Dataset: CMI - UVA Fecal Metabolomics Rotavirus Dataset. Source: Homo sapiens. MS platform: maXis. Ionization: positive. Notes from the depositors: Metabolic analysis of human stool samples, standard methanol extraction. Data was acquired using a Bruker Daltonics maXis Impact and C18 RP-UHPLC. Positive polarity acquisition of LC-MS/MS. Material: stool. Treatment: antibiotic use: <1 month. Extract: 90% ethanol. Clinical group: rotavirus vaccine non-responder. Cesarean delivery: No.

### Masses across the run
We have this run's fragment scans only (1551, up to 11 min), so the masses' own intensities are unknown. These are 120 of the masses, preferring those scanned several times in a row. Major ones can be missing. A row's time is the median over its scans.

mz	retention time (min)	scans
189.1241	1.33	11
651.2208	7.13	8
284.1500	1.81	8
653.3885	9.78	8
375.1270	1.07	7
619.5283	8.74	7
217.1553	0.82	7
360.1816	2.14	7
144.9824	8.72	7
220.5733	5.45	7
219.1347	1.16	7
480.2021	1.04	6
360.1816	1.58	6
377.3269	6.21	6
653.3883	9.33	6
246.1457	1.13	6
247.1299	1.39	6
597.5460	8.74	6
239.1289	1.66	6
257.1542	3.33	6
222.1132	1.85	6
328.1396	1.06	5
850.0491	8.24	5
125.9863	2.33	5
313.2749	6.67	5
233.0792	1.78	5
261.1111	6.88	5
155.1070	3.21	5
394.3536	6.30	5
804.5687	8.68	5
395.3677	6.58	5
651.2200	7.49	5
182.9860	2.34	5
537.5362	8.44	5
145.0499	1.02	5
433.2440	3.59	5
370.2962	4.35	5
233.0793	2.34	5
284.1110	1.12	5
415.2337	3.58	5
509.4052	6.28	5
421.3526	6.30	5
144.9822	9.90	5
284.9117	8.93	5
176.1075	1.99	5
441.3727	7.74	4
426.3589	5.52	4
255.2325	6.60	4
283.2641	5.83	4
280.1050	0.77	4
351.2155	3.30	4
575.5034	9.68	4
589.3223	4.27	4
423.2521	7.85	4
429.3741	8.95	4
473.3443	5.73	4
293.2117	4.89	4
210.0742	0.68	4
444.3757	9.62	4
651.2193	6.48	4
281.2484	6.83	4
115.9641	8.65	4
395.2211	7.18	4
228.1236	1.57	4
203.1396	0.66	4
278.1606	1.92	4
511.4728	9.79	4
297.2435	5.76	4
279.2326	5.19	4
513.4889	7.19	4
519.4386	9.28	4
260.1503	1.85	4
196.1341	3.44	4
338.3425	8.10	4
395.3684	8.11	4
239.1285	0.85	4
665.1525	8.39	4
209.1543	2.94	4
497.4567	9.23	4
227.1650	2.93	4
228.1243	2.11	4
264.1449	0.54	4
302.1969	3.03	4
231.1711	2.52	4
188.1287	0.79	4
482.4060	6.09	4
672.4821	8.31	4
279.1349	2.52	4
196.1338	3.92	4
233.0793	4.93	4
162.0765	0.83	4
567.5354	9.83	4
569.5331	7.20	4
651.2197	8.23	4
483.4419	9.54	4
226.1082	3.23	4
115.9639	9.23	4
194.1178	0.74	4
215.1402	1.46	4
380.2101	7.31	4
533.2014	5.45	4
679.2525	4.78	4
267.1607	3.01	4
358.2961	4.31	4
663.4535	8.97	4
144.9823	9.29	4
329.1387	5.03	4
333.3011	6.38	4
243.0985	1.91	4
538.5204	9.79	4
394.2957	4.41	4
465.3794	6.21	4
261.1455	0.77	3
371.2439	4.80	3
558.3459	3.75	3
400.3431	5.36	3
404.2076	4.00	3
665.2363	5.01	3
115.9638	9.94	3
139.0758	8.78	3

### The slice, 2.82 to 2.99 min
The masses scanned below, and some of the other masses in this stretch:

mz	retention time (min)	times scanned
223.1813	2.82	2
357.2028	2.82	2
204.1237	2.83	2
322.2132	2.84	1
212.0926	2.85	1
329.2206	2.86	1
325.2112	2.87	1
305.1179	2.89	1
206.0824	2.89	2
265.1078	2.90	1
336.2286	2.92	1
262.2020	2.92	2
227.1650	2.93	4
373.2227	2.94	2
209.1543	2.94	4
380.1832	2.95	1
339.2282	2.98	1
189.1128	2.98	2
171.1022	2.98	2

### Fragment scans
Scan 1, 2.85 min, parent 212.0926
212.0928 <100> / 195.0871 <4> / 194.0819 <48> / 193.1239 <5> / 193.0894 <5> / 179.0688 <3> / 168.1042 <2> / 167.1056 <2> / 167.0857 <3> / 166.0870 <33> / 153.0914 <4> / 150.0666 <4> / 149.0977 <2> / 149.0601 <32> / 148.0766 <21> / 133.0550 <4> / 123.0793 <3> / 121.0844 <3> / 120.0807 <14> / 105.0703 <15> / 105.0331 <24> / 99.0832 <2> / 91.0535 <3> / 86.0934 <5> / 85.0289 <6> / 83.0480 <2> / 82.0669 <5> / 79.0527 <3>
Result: Likely formula C10H13NO4 ([M+H]+, ion C10H14NO4+).
Peak assignments: 85.0289 C4H5O2+; 91.0535 C7H7+; 105.0331 C7H5O+; 105.0703 C8H9+; 120.0807 C8H10N+ (C2H4O4 lost); 148.0766 C9H10NO+ (CH2O2 + H2O lost); 149.0601 C9H9O2+ (CH5NO2 lost); 153.0914 C9H13O2+ (CHNO2 lost); 166.0870 C9H12NO2+ (CH2O2 lost); 194.0819 C10H12NO3+ (H2O lost); 212.0928 C10H14NO4+ precursor

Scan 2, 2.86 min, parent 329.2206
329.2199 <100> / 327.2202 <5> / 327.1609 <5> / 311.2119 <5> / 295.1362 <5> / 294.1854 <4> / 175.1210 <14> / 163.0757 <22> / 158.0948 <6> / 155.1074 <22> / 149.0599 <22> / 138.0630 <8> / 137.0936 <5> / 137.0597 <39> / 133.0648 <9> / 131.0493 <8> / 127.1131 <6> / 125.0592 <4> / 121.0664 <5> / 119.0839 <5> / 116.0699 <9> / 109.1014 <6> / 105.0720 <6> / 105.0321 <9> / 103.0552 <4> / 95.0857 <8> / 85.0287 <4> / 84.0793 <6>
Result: Likely formula C15H28N4O4 ([M+H]+, ion C15H29N4O4+). Likely class: Carboxylic acids and derivatives.
Peak assignments: 85.0287 C4H5O2+; 95.0857 C7H11+; 103.0552 C8H7+; 105.0321 C5H3N3+•; 109.1014 C8H13+; 116.0699 C5H10NO2+; 125.0592 C7H9O2+; 131.0493 C9H7O+; 133.0648 C9H9O+; 137.0597 C8H9O2+; 149.0599 C9H9O2+; 155.1074 C9H15O2+; 163.0757 C10H11O2+; 329.2199 C15H29N4O4+ precursor

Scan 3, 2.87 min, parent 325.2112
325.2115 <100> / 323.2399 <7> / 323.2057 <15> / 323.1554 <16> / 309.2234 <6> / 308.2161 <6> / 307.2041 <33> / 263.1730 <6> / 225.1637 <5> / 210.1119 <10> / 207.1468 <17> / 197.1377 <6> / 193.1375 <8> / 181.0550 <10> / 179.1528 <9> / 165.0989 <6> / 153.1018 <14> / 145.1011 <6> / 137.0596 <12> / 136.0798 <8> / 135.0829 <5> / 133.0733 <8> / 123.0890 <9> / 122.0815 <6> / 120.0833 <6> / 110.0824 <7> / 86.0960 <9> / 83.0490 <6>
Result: Losses from the precursor: C6H10O4 to 179.1528. By mass alone: 145.1011 C11H13+, 122.0815 C4H12NO3+, 86.0960 C5H12N+, 83.0490 C5H7O+. Often a marker: 86.0960 (leucine or isoleucine immonium); isomers are possible.

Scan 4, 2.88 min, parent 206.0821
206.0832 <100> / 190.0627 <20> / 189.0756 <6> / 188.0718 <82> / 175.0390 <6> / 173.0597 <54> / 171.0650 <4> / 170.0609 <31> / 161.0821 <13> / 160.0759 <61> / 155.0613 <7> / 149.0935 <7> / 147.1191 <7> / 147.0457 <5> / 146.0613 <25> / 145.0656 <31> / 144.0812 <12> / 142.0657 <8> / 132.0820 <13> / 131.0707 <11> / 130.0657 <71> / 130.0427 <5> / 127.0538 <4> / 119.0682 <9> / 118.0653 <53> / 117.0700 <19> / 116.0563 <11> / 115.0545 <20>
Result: Losses from the precursor: H2O to 188.0718, 2 H2O to 170.0609, CH2O2 to 160.0759, C2H4O2 to 146.0613. By mass alone: 144.0812 C10H10N+, 142.0657 C10H8N+, 130.0657 C9H8N+, 118.0653 C8H8N+, 117.0700 C9H9+, 115.0545 C9H7+. Often a marker: 130.0657 (indole methylene); isomers are possible.

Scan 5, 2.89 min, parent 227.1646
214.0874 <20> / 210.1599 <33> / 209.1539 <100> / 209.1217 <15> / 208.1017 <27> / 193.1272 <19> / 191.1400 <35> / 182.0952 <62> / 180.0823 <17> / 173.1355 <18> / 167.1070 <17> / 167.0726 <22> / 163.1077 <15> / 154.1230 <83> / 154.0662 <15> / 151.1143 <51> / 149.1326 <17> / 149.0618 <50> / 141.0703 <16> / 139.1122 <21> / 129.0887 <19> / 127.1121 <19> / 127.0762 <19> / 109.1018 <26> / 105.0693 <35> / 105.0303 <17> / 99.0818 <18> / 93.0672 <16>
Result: The ion is C13H23O3+.

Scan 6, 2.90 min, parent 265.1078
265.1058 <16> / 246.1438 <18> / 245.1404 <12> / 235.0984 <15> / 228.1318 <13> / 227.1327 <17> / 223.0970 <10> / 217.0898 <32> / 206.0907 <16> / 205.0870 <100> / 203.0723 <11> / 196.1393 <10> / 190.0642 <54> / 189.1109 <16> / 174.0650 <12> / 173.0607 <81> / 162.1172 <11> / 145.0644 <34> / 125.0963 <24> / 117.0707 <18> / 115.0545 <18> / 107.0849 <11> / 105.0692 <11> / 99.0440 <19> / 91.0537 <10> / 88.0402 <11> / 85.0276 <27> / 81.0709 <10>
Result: The ion is C14H17O5+.

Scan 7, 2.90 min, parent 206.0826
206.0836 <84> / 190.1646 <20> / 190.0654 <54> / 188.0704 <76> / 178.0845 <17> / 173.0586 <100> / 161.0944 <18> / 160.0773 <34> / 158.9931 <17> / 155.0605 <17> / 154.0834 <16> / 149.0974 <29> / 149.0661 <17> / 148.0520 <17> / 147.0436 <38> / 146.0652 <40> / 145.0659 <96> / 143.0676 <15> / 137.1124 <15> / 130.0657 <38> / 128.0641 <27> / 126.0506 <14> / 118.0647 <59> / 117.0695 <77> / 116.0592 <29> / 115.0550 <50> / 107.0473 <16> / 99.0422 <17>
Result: Losses from the precursor: CH2O2 to 160.0773. By mass alone: 130.0657 C9H8N+, 118.0647 C8H8N+, 117.0695 C9H9+. Often a marker: 130.0657 (indole methylene); isomers are possible.

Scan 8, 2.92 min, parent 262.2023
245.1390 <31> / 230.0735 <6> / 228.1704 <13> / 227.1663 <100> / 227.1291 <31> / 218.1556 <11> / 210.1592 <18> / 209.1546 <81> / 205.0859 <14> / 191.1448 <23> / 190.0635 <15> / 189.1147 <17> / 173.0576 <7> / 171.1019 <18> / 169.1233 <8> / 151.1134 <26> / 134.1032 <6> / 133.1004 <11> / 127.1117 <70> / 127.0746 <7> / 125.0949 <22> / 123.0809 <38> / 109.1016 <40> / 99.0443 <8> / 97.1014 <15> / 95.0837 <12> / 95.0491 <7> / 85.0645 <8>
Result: The ion is C13H28NO4+. A better scan would help confirm this.

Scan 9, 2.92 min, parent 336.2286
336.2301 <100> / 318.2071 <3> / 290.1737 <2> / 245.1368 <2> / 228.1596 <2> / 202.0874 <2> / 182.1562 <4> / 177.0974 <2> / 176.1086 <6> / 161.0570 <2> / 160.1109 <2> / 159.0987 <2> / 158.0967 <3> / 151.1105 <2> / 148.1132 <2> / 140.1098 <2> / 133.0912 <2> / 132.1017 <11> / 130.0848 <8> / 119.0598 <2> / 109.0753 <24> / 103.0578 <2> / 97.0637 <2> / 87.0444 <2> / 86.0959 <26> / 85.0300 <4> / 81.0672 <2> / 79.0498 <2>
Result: Best ion formula, uncertain: C18H30N3O3+.
Peak assignments: 86.0959 C5H12N+; 87.0444 C4H7O2+; 109.0753 C6H9N2+; 119.0598 C7H7N2+; 132.1017 C6H14NO2+; 158.0967 C11H12N+; 228.1596 C12H22NO3+; 336.2301 C18H30N3O3+ precursor

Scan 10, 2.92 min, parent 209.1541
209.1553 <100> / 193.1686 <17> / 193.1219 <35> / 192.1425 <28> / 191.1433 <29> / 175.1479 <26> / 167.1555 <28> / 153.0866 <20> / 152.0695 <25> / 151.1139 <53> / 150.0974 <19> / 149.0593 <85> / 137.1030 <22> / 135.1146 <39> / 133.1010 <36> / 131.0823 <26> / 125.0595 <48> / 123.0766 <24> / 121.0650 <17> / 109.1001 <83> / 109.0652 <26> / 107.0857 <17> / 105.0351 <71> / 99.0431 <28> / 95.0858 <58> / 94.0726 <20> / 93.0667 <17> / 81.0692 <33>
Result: Losses from the precursor: H2O to 191.1433. By mass alone: 133.1010 C10H13+, 125.0595 C7H9O2+, 121.0650 C8H9O+, 109.0652 C7H9O+, 107.0857 C8H11+, 95.0858 C7H11+.

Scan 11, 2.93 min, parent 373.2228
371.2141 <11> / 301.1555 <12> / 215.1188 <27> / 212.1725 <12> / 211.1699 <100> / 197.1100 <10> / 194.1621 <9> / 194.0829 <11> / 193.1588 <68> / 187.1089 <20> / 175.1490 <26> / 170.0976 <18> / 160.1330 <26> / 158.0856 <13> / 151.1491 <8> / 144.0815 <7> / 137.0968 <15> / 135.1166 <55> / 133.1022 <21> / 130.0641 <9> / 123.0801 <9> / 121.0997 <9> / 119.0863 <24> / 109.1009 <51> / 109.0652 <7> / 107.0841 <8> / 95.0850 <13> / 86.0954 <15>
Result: Formula candidates: C20H29N4O3+, score 0.32. Losses from the precursor: C6H10O5 to 211.1699, C6H12O6 to 193.1588. By mass alone: 160.1330 C8H18NO2+, 137.0968 C9H13O+, 135.1166 C10H15+, 123.0801 C8H11O+, 109.1009 C8H13+, 109.0652 C7H9O+, 95.0850 C7H11+.

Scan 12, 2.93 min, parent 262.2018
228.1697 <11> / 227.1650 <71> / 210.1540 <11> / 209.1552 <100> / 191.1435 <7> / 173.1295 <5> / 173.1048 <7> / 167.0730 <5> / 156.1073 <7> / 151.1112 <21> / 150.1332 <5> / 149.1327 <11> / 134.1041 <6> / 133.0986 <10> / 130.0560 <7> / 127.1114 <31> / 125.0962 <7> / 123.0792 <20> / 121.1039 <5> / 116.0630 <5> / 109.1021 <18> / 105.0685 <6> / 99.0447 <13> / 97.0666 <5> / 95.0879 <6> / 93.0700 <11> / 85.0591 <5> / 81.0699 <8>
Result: Likely formula C13H24O4 ([M+NH4]+, ion C13H28NO4+).
Candidates for C13H24O4 [M+NH4]+, with the chance of each: CC(=O)CCC(O)C1(C)CCC(C(C)(C)O)O1 (10%); other (90%)
Peak assignments: 81.0699 C6H9+; 93.0700 C7H9+; 99.0447 C5H7O2+; 109.1021 C8H13+; 125.0962 C8H13O+; 127.1114 C8H15O+; 149.1327 C11H17+; 151.1112 C10H15O+; 191.1435 C13H19O+; 227.1650 C13H23O3+ (H2O + NH3 lost)

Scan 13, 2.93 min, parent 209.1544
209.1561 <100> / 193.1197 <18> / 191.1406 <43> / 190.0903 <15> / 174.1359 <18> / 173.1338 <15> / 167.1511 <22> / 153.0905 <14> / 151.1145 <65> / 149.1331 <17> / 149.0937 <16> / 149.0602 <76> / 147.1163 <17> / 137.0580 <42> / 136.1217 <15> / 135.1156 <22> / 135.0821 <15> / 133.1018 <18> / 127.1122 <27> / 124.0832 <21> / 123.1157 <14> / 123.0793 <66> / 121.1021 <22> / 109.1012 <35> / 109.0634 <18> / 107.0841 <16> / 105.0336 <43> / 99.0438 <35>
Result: Losses from the precursor: 2 H2O to 173.1338, C4H8 to 153.0905, C2H4O2 to 149.1331. By mass alone: 149.1331 C11H17+, 147.1163 C11H15+, 133.1018 C10H13+, 127.1122 C8H15O+, 109.1012 C8H13+, 99.0438 C5H7O2+.

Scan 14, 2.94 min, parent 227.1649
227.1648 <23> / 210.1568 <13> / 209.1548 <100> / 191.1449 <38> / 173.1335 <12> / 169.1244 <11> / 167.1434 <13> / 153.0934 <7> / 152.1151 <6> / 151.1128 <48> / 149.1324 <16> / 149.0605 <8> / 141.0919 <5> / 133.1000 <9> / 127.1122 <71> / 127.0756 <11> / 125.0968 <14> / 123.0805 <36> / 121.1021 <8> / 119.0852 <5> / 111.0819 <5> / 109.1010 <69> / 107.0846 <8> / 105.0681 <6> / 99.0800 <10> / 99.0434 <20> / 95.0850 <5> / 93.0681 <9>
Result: Appears at about the same time as scan 12, and together they fit one molecule, C13H24O4, as [M+NH4]+ there and [M+H-H2O]+ here. That would make the ion C13H23O3+.
Peak assignments: 95.0850 C7H11+; 99.0434 C5H7O2+; 99.0800 C6H11O+; 107.0846 C8H11+; 109.1010 C8H13+; 119.0852 C9H11+; 121.1021 C9H13+; 123.0805 C8H11O+; 125.0968 C8H13O+; 127.0756 C7H11O2+; 127.1122 C8H15O+; 141.0919 C8H13O2+ (C5H10O lost); 149.1324 C11H17+ (C2H6O3 lost); 167.1434 C11H19O+ (C2H4O2 lost); 173.1335 C13H17+ (3 H2O lost); 227.1648 C13H23O3+ precursor

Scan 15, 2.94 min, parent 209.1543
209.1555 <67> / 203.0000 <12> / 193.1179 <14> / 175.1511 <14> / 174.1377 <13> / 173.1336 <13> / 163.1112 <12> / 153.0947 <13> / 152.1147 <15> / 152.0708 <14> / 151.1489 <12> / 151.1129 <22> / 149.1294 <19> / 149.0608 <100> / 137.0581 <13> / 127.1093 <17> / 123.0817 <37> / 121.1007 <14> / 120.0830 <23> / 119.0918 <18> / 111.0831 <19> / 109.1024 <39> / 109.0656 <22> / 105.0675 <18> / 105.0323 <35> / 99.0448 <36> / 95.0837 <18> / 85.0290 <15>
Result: Losses from the precursor: 2 H2O to 173.1336, C2H6O to 163.1112. By mass alone: 121.1007 C9H13+, 85.0290 C4H5O2+.

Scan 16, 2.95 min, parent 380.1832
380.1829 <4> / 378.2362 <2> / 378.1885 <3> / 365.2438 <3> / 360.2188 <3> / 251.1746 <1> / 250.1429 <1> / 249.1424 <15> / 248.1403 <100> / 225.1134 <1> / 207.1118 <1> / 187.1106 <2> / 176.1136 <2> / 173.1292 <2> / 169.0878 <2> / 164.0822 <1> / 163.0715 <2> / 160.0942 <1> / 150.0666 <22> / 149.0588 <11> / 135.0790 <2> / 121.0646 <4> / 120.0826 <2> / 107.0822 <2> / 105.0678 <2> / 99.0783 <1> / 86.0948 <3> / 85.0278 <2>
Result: Likely CCCCCC(=O)Cc1cnc2ccn(C3OC(CO)C(O)C3O)c(=O)n12 (C18H25N3O6, [M+H]+). Likely class: Pyrimidine nucleosides.
Candidates for C18H25N3O6 [M+H]+, with the chance of each: CCCCCC(=O)Cc1cnc2ccn(C3OC(CO)C(O)C3O)c(=O)n12 (74%); other (26%)
Peak assignments: 150.0666 C7H8N3O+; 248.1403 C13H18N3O2+ from *n1ccc2ncc(CC(=O)CCCCC)n2c1=O; 380.1829 C18H26N3O6+ precursor

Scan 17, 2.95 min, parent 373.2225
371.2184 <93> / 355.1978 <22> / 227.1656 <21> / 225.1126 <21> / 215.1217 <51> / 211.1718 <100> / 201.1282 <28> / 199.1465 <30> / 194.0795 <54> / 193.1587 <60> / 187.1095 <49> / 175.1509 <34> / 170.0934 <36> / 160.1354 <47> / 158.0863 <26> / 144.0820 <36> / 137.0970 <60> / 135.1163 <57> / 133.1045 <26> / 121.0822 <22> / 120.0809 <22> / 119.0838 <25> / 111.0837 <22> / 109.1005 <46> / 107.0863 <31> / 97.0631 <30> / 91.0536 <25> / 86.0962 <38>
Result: Losses from the precursor: C6H12O6 to 193.1587. By mass alone: 135.1163 C10H15+, 120.0809 C8H10N+, 91.0536 C7H7+, 86.0962 C5H12N+. Often a marker: 120.0809 (phenylalanine immonium), 91.0536 (benzyl or tropylium), 86.0962 (leucine or isoleucine immonium); isomers are possible.

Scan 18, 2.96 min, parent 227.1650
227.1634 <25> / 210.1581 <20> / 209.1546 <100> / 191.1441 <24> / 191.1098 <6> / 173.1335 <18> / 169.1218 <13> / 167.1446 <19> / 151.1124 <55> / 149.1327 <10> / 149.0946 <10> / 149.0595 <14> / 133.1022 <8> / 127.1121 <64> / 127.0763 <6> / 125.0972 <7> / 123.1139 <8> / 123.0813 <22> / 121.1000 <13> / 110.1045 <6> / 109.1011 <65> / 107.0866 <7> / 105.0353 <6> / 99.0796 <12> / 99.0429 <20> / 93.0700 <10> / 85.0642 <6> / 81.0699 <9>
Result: Appears at about the same time as scan 12, and together they fit one molecule, C13H24O4, as [M+NH4]+ there and [M+H-H2O]+ here. That would make the ion C13H23O3+.
Peak assignments: 81.0699 C6H9+; 85.0642 C5H9O+; 93.0700 C7H9+; 99.0796 C6H11O+; 109.1011 C8H13+; 123.0813 C8H11O+; 127.0763 C7H11O2+; 127.1121 C8H15O+; 133.1022 C10H13+; 149.1327 C11H17+ (C2H6O3 lost); 151.1124 C10H15O+ (C3H8O2 lost); 169.1218 C10H17O2+ (C3H6O lost); 173.1335 C13H17+ (3 H2O lost); 209.1546 C13H21O2+ (H2O lost); 227.1634 C13H23O3+ precursor

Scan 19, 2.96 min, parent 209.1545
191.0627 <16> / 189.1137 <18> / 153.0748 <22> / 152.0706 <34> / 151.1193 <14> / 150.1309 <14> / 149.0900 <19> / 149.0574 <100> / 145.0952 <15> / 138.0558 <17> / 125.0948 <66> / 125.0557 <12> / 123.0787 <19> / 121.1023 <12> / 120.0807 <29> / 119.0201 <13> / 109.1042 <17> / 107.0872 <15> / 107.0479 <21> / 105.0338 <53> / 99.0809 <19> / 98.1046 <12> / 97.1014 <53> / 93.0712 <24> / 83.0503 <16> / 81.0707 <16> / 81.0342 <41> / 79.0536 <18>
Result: By mass alone: 99.0809 C6H11O+, 97.1014 C7H13+, 79.0536 C6H7+.

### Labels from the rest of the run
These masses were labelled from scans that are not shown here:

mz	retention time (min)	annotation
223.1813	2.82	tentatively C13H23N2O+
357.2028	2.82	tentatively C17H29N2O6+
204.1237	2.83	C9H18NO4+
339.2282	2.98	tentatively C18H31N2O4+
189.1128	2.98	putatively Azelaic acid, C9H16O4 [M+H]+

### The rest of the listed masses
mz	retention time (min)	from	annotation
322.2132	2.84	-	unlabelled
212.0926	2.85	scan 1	probably C10H13NO4 [M+H]+
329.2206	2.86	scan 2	probably C15H28N4O4 [M+H]+
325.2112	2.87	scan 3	unlabelled
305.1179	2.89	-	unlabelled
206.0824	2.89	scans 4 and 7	unlabelled
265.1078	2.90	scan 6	probably C14H17O5+
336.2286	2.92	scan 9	tentatively C18H30N3O3+
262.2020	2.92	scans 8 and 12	probably C13H24O4 [M+NH4]+
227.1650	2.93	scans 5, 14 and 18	probably C13H22O3 [M+H]+
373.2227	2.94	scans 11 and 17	unlabelled
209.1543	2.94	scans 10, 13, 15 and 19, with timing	probably [M+H-H2O]+ of the molecule that gives 227.1650 (C13H22O3)
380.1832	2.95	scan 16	likely CCCCCC(=O)Cc1cnc2ccn(C3OC(CO)C(O)C3O)c(=O)n12, C18H25N3O6 [M+H]+
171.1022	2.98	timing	probably [M+H-H2O]+ of the molecule that gives 189.1128 (putatively Azelaic acid)

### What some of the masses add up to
- At 2.93 min, 2 masses probably come from one molecule, C13H22O3: 227.1650 [M+H]+ and 209.1543 [M+H-H2O]+.
- At 2.98 min, 2 masses probably come from one molecule, putatively Azelaic acid (C9H16O4): 189.1128 [M+H]+ and 171.1022 [M+H-H2O]+.